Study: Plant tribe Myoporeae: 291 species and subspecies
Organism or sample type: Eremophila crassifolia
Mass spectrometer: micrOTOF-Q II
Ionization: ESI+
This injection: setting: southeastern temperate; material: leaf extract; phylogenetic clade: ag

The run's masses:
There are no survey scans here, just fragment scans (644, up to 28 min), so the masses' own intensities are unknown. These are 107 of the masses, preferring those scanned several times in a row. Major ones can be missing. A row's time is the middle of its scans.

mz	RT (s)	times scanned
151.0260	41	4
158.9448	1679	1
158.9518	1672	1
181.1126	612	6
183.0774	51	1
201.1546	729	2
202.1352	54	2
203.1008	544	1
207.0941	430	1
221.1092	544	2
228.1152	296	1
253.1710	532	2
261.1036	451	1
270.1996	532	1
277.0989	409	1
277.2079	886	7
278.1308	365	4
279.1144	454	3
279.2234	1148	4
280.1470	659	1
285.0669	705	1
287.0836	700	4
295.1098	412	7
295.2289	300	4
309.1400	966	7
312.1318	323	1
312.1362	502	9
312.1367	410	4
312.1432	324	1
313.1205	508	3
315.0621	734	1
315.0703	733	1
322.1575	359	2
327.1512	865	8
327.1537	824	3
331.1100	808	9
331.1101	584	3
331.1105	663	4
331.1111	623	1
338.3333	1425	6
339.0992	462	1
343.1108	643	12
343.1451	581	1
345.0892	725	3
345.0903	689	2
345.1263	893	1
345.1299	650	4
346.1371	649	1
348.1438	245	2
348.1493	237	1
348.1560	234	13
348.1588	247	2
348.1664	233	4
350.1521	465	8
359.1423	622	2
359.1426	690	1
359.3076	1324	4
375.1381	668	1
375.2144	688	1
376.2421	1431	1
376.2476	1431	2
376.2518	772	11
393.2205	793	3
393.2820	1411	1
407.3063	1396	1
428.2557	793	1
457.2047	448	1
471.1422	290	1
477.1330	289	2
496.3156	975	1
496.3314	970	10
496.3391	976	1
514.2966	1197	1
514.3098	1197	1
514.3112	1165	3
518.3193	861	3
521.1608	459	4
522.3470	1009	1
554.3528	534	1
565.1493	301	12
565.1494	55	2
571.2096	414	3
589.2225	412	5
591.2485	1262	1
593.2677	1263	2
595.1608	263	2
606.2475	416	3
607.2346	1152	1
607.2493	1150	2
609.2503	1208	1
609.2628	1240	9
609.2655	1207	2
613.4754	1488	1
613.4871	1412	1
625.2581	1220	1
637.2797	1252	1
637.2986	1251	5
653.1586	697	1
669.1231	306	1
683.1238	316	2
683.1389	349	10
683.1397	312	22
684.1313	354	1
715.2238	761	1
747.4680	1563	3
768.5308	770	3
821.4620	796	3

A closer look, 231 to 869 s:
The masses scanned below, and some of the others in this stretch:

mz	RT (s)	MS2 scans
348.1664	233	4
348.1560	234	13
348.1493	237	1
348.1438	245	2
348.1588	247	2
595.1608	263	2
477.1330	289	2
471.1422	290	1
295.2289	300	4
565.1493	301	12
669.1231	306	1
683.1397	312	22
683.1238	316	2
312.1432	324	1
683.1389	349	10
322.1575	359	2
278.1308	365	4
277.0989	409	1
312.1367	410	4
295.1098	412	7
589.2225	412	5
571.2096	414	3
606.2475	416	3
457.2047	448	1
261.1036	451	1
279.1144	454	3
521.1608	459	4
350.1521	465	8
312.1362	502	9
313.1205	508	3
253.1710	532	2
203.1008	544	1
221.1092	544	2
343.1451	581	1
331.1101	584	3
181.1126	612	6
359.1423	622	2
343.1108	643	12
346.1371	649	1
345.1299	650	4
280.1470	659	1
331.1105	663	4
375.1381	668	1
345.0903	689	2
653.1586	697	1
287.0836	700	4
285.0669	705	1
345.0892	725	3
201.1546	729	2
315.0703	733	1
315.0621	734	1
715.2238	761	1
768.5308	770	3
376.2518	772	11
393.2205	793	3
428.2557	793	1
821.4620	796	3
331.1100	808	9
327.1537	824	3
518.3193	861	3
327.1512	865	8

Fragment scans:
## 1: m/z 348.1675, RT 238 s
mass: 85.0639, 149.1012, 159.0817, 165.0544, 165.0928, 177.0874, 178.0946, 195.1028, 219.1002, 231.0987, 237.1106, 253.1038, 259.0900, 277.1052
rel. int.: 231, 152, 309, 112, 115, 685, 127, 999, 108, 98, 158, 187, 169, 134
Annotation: Likely formula C15H22O8 ([M+NH4]+, ion C15H26NO8+).
Annotated peaks:
m/z 277.1052 C15H17O5+
m/z 253.1038 C13H17O5+
m/z 237.1106 C13H17O4+
m/z 231.0987 C14H15O3+
m/z 219.1002 C13H15O3+
m/z 195.1028 C11H15O3+ loss of C4H11NO5
m/z 165.0928 C10H13O2+ loss of C5H13NO6
m/z 165.0544 C9H9O3+
m/z 159.0817 C11H11O+
m/z 85.0639 C5H9O+

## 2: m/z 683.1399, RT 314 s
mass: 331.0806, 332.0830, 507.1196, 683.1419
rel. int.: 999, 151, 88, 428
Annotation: The ion is C29H31O19+. Likely class: Flavonoids. A better scan would help confirm this.
Annotated peaks:
m/z 683.1419 C29H31O19+ (precursor)
m/z 331.0806 C17H15O7+

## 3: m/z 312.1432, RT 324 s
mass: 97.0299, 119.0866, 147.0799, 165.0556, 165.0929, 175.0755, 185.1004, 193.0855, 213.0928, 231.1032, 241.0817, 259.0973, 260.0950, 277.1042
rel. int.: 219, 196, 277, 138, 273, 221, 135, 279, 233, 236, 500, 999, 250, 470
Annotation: Tentative composition C15H22NO6+.
Annotated peaks:
m/z 277.1042 C15H17O5+ loss of H2O + NH3
m/z 259.0973 C15H15O4+ loss of 2 H2O + NH3
m/z 231.1032 C14H15O3+
m/z 213.0928 C14H13O2+
m/z 193.0855 C11H13O3+ loss of C4H9NO3
m/z 175.0755 C11H11O2+ loss of C4H11NO4
m/z 165.0556 C9H9O3+ loss of C6H13NO3
m/z 147.0799 C10H11O+ loss of C5H11NO5
m/z 119.0866 C9H11+ loss of C6H11NO6
m/z 97.0299 C5H5O2+

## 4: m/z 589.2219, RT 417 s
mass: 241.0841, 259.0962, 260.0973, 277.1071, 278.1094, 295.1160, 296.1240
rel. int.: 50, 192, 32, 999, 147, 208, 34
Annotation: Tentative composition C30H37O12+.
Annotated peaks:
m/z 295.1160 C15H19O6+
m/z 277.1071 C15H17O5+
m/z 259.0962 C15H15O4+
m/z 241.0841 C15H13O3+

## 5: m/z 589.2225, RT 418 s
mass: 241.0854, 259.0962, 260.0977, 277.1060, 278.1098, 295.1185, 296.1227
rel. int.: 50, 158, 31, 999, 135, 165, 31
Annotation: Tentative composition C30H37O12+.
Annotated peaks:
m/z 295.1185 C15H19O6+
m/z 277.1060 C15H17O5+
m/z 259.0962 C15H15O4+
m/z 241.0854 C15H13O3+

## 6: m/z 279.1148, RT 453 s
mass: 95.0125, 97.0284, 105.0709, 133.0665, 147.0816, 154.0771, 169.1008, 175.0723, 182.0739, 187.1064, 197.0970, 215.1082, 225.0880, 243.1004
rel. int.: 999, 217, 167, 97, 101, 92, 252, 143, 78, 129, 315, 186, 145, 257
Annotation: Probably not a sample metabolite as such: calcium adduct ion, CaC13H21NO3+.

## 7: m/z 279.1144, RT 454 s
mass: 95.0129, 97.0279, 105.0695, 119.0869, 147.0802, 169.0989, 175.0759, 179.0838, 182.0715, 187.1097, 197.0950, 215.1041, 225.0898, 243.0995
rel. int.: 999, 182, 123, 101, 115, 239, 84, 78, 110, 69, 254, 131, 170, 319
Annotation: Probably not a sample metabolite as such: calcium adduct ion, CaC13H21NO3+.

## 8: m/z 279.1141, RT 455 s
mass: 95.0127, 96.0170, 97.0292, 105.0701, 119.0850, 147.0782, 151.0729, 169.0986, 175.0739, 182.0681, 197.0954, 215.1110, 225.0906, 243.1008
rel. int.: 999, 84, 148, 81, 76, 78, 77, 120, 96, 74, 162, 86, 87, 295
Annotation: Probably not a sample metabolite as such: calcium adduct ion, CaC13H21NO3+.

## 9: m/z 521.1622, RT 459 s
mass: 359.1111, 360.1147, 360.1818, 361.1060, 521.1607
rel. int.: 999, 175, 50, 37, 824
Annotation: Tentative composition C25H29O12+.
Annotated peaks:
m/z 521.1607 C25H29O12+ (precursor)
m/z 359.1111 C19H19O7+ loss of C6H10O5

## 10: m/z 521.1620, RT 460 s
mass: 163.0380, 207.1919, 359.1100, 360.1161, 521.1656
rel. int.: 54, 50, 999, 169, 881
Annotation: Tentative composition C23H30NaO12+.
Annotated peaks:
m/z 521.1656 C23H30NaO12+ (precursor)
m/z 359.1100 C17H20NaO7+ loss of C6H10O5

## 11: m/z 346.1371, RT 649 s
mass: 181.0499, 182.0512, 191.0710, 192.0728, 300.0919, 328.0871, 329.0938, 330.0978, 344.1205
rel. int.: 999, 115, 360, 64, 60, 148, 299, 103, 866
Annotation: Tentative composition C19H21O6+. What was isolated is the M+1 isotope of that ion.

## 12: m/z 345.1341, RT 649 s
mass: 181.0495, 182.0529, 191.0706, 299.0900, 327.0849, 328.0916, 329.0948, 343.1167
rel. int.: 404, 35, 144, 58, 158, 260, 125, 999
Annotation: Likely formula C19H20O6 ([M+H]+, ion C19H21O6+).

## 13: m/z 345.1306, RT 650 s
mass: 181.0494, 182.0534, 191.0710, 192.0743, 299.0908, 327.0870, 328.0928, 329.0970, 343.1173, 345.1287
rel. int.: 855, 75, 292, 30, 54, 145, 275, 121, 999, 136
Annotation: Likely formula C19H20O6 ([M+H]+, ion C19H21O6+).

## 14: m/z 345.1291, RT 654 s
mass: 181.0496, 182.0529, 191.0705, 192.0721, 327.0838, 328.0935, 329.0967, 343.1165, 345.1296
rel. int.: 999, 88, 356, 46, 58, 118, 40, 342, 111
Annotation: Likely formula C19H20O6 ([M+H]+, ion C19H21O6+). A better scan would help confirm this.
Annotated peaks:
m/z 345.1296 C19H21O6+ (precursor)
m/z 191.0705 C11H11O3+ loss of C8H10O3
m/z 181.0496 C9H9O4+ loss of C10H12O2

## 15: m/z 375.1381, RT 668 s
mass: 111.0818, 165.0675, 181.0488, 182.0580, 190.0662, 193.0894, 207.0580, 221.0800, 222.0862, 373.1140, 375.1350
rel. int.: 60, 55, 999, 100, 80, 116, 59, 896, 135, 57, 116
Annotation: Likely formula C20H22O7 ([M+H]+, ion C20H23O7+).
Annotated peaks:
m/z 221.0800 C12H13O4+ loss of C8H10O3
m/z 181.0488 C9H9O4+ loss of C11H14O3
m/z 111.0818 C7H11O+
Structure candidates for C20H22O7 [M+H]+, most likely first:
COc1cc(OC)c2c(c1)OC(c1cc(OC)c(OC)c(OC)c1)CC2=O 13%
Rubone, COc1cc(O)c(C(=O)C=Cc2cc(OC)c(OC)cc2OC)c(OC)c1 13%
COc1cc(O)c(C(=O)C=Cc2cc(OC)c(OC)c(OC)c2)c(OC)c1 4%
other 70%

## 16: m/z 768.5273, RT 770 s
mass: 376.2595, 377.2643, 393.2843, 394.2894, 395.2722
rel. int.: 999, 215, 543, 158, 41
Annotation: Tentative composition C42H70N7O6+. This ion alone may not settle the call.

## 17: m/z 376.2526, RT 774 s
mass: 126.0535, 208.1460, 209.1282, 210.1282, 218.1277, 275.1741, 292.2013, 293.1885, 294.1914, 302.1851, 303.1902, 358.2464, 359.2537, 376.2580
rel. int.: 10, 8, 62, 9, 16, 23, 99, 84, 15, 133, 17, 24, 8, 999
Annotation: Tentative composition C21H34N3O3+.
Annotated peaks:
m/z 376.2580 C21H34N3O3+ (precursor)
m/z 358.2464 C21H32N3O2+ loss of H2O
m/z 302.1851 C17H24N3O2+ loss of C4H10O
m/z 292.2013 C16H26N3O2+ loss of C5H8O
m/z 275.1741 C16H23N2O2+ loss of C5H11NO
m/z 218.1277 C12H16N3O+ loss of C9H18O2
m/z 209.1282 C11H17N2O2+ loss of C10H17NO
m/z 126.0535 C6H8NO2+
Structure candidates for C21H33N3O3 [M+H]+, most likely first:
CC(C)(C)C(=O)Nc1cc(NC(=O)C(C)(C)C)cc(NC(=O)C(C)(C)C)c1 43%
CC(C)CC(=O)Nc1cc(NC(=O)C(C)(C)C)cc(NC(=O)C(C)(C)C)c1 4%
other 53%

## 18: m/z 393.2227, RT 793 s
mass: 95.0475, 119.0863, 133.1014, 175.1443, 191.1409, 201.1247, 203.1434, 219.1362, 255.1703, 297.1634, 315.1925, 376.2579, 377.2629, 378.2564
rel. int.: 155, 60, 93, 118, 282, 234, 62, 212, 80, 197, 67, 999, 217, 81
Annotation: Tentative composition C22H33O6+. This ion alone may not settle the call. Some main peaks are unassigned, so the spectrum may be mixed.

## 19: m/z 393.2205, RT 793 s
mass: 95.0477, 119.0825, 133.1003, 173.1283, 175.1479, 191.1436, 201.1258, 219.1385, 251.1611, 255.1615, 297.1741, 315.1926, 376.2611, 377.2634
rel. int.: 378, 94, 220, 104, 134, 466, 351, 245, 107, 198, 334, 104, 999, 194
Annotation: Tentative composition C29H29O+. Possibly formed in the source. Some main peaks are unassigned, so the spectrum may be mixed.

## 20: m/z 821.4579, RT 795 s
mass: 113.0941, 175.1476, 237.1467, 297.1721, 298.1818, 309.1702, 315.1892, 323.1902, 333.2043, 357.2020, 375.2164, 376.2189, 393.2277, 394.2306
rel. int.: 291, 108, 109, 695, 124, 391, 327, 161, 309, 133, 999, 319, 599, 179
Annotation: Tentative composition C44H69O14+. A better scan would help confirm this.
Annotated peaks:
m/z 393.2277 C22H33O6+
m/z 375.2164 C22H31O5+
m/z 357.2020 C22H29O4+
m/z 333.2043 C20H29O4+
m/z 309.1702 C17H25O5+
m/z 297.1721 C16H25O5+
m/z 237.1467 C14H21O3+
m/z 175.1476 C13H19+
m/z 113.0941 C7H13O+

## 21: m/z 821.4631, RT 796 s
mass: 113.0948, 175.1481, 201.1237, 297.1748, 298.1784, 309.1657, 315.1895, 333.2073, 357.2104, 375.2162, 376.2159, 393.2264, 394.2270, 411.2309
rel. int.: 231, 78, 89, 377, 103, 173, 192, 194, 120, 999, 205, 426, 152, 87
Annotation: Tentative composition C44H69O14+.
Annotated peaks:
m/z 411.2309 C29H31O2+
m/z 393.2264 C22H33O6+
m/z 375.2162 C22H31O5+
m/z 357.2104 C15H33O9+
m/z 333.2073 C20H29O4+
m/z 175.1481 C13H19+
m/z 113.0948 C7H13O+

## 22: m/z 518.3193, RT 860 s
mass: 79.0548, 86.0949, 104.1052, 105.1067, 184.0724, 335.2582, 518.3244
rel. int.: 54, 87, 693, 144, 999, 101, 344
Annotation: Likely formula C26H48NO7P ([M+H]+, ion C26H49NO7P+). Likely class: Glycerophospholipids. A better scan would help confirm this.
Annotated peaks:
m/z 518.3244 C26H49NO7P+ (precursor)
m/z 335.2582 C21H35O3+ loss of C5H14NO4P
m/z 184.0724 C5H15NO4P+
m/z 104.1052 C5H14NO+
m/z 86.0949 C5H12N+
m/z 79.0548 C6H7+

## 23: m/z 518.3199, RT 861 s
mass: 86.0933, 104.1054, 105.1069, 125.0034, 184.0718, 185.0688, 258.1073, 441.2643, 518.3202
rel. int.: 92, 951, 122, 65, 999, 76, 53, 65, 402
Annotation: Likely formula C26H48NO7P ([M+H]+, ion C26H49NO7P+). Likely class: Glycerophospholipids.
Annotated peaks:
m/z 518.3202 C26H49NO7P+ (precursor)
m/z 258.1073 C8H21NO6P+
m/z 184.0718 C5H15NO4P+
m/z 104.1054 C5H14NO+

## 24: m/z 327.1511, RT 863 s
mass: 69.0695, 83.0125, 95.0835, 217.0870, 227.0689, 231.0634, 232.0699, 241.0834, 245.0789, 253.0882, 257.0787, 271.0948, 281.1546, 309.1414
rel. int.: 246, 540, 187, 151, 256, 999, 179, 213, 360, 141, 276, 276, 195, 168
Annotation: Reads as metal adduct ion.

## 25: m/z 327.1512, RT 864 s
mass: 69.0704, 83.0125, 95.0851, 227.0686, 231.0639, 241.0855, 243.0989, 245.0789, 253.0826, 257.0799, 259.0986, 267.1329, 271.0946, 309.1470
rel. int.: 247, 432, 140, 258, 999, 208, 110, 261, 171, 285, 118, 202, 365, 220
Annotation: Reads as metal adduct ion.

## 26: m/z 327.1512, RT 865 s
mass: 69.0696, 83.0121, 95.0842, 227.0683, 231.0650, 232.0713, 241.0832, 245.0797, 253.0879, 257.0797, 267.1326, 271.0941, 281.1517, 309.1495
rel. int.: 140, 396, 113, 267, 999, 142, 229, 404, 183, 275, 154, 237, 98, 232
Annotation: Reads as metal adduct ion.

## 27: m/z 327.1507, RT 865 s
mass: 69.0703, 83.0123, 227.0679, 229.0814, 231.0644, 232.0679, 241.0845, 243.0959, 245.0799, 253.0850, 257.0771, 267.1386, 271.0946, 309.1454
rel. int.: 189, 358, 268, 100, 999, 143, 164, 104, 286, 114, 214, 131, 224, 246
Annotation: Reads as metal adduct ion.

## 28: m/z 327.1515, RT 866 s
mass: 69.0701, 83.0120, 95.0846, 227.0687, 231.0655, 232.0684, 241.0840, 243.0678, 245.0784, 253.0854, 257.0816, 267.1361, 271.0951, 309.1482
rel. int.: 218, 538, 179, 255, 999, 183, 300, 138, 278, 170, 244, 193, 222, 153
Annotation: Reads as metal adduct ion.

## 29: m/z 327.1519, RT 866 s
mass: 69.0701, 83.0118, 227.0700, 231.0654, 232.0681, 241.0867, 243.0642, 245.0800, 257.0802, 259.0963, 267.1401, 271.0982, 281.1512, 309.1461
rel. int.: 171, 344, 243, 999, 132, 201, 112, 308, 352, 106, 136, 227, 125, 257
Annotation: Reads as metal adduct ion.

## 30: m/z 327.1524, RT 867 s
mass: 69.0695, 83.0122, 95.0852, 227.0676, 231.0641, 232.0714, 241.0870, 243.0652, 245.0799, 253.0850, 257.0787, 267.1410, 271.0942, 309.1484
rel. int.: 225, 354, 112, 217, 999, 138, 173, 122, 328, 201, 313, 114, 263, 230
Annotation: Reads as metal adduct ion.

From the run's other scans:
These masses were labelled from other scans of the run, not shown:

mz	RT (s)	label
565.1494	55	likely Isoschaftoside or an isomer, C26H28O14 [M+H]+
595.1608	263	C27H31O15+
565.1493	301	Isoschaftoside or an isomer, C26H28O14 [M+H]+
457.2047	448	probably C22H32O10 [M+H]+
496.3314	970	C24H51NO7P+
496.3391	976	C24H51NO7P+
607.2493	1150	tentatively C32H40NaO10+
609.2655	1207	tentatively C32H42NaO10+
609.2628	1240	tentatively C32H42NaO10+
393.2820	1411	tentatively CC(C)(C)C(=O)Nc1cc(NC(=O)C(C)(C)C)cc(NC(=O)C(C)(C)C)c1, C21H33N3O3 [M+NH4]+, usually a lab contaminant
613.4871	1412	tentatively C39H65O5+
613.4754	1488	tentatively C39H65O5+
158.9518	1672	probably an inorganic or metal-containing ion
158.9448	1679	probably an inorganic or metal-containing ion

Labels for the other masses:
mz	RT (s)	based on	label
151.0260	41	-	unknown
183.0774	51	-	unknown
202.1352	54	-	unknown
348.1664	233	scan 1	probably C15H22O8 [M+NH4]+
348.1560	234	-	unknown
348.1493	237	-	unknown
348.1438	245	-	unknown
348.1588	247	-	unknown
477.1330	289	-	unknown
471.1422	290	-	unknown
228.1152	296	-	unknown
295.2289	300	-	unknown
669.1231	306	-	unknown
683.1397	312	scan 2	probably C29H31O19+
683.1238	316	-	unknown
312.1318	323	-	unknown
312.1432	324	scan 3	tentatively C15H22NO6+
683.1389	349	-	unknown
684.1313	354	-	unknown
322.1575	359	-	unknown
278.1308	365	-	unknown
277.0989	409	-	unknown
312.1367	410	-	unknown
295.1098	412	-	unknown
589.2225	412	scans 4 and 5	tentatively C30H37O12+
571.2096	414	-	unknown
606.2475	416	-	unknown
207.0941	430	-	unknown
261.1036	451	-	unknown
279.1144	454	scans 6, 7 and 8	probably a calcium adduct ion
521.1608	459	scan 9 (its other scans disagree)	tentatively C25H29O12+
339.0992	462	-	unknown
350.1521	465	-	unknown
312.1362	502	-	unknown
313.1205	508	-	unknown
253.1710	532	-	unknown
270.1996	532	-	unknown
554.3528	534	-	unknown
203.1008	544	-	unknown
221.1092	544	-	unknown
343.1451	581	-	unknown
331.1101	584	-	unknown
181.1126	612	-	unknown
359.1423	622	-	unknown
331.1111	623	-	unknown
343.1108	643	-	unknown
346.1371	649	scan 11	perhaps an isotope peak of C19H21O6+
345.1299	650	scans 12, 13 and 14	probably C19H20O6 [M+H]+
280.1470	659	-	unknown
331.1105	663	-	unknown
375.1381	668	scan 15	probably C20H22O7 [M+H]+
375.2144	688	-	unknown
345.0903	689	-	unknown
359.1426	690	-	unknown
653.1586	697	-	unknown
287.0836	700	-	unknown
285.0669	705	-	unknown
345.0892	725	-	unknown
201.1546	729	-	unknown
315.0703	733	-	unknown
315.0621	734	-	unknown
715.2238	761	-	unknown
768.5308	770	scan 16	tentatively C42H70N7O6+
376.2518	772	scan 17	tentatively C21H34N3O3+
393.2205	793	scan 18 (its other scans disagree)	tentatively C22H33O6+ (the spectrum may be mixed)
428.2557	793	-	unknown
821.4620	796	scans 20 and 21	tentatively C44H69O14+
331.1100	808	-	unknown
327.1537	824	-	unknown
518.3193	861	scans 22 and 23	probably C26H48NO7P [M+H]+
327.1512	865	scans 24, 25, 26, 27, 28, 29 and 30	probably a metal adduct ion
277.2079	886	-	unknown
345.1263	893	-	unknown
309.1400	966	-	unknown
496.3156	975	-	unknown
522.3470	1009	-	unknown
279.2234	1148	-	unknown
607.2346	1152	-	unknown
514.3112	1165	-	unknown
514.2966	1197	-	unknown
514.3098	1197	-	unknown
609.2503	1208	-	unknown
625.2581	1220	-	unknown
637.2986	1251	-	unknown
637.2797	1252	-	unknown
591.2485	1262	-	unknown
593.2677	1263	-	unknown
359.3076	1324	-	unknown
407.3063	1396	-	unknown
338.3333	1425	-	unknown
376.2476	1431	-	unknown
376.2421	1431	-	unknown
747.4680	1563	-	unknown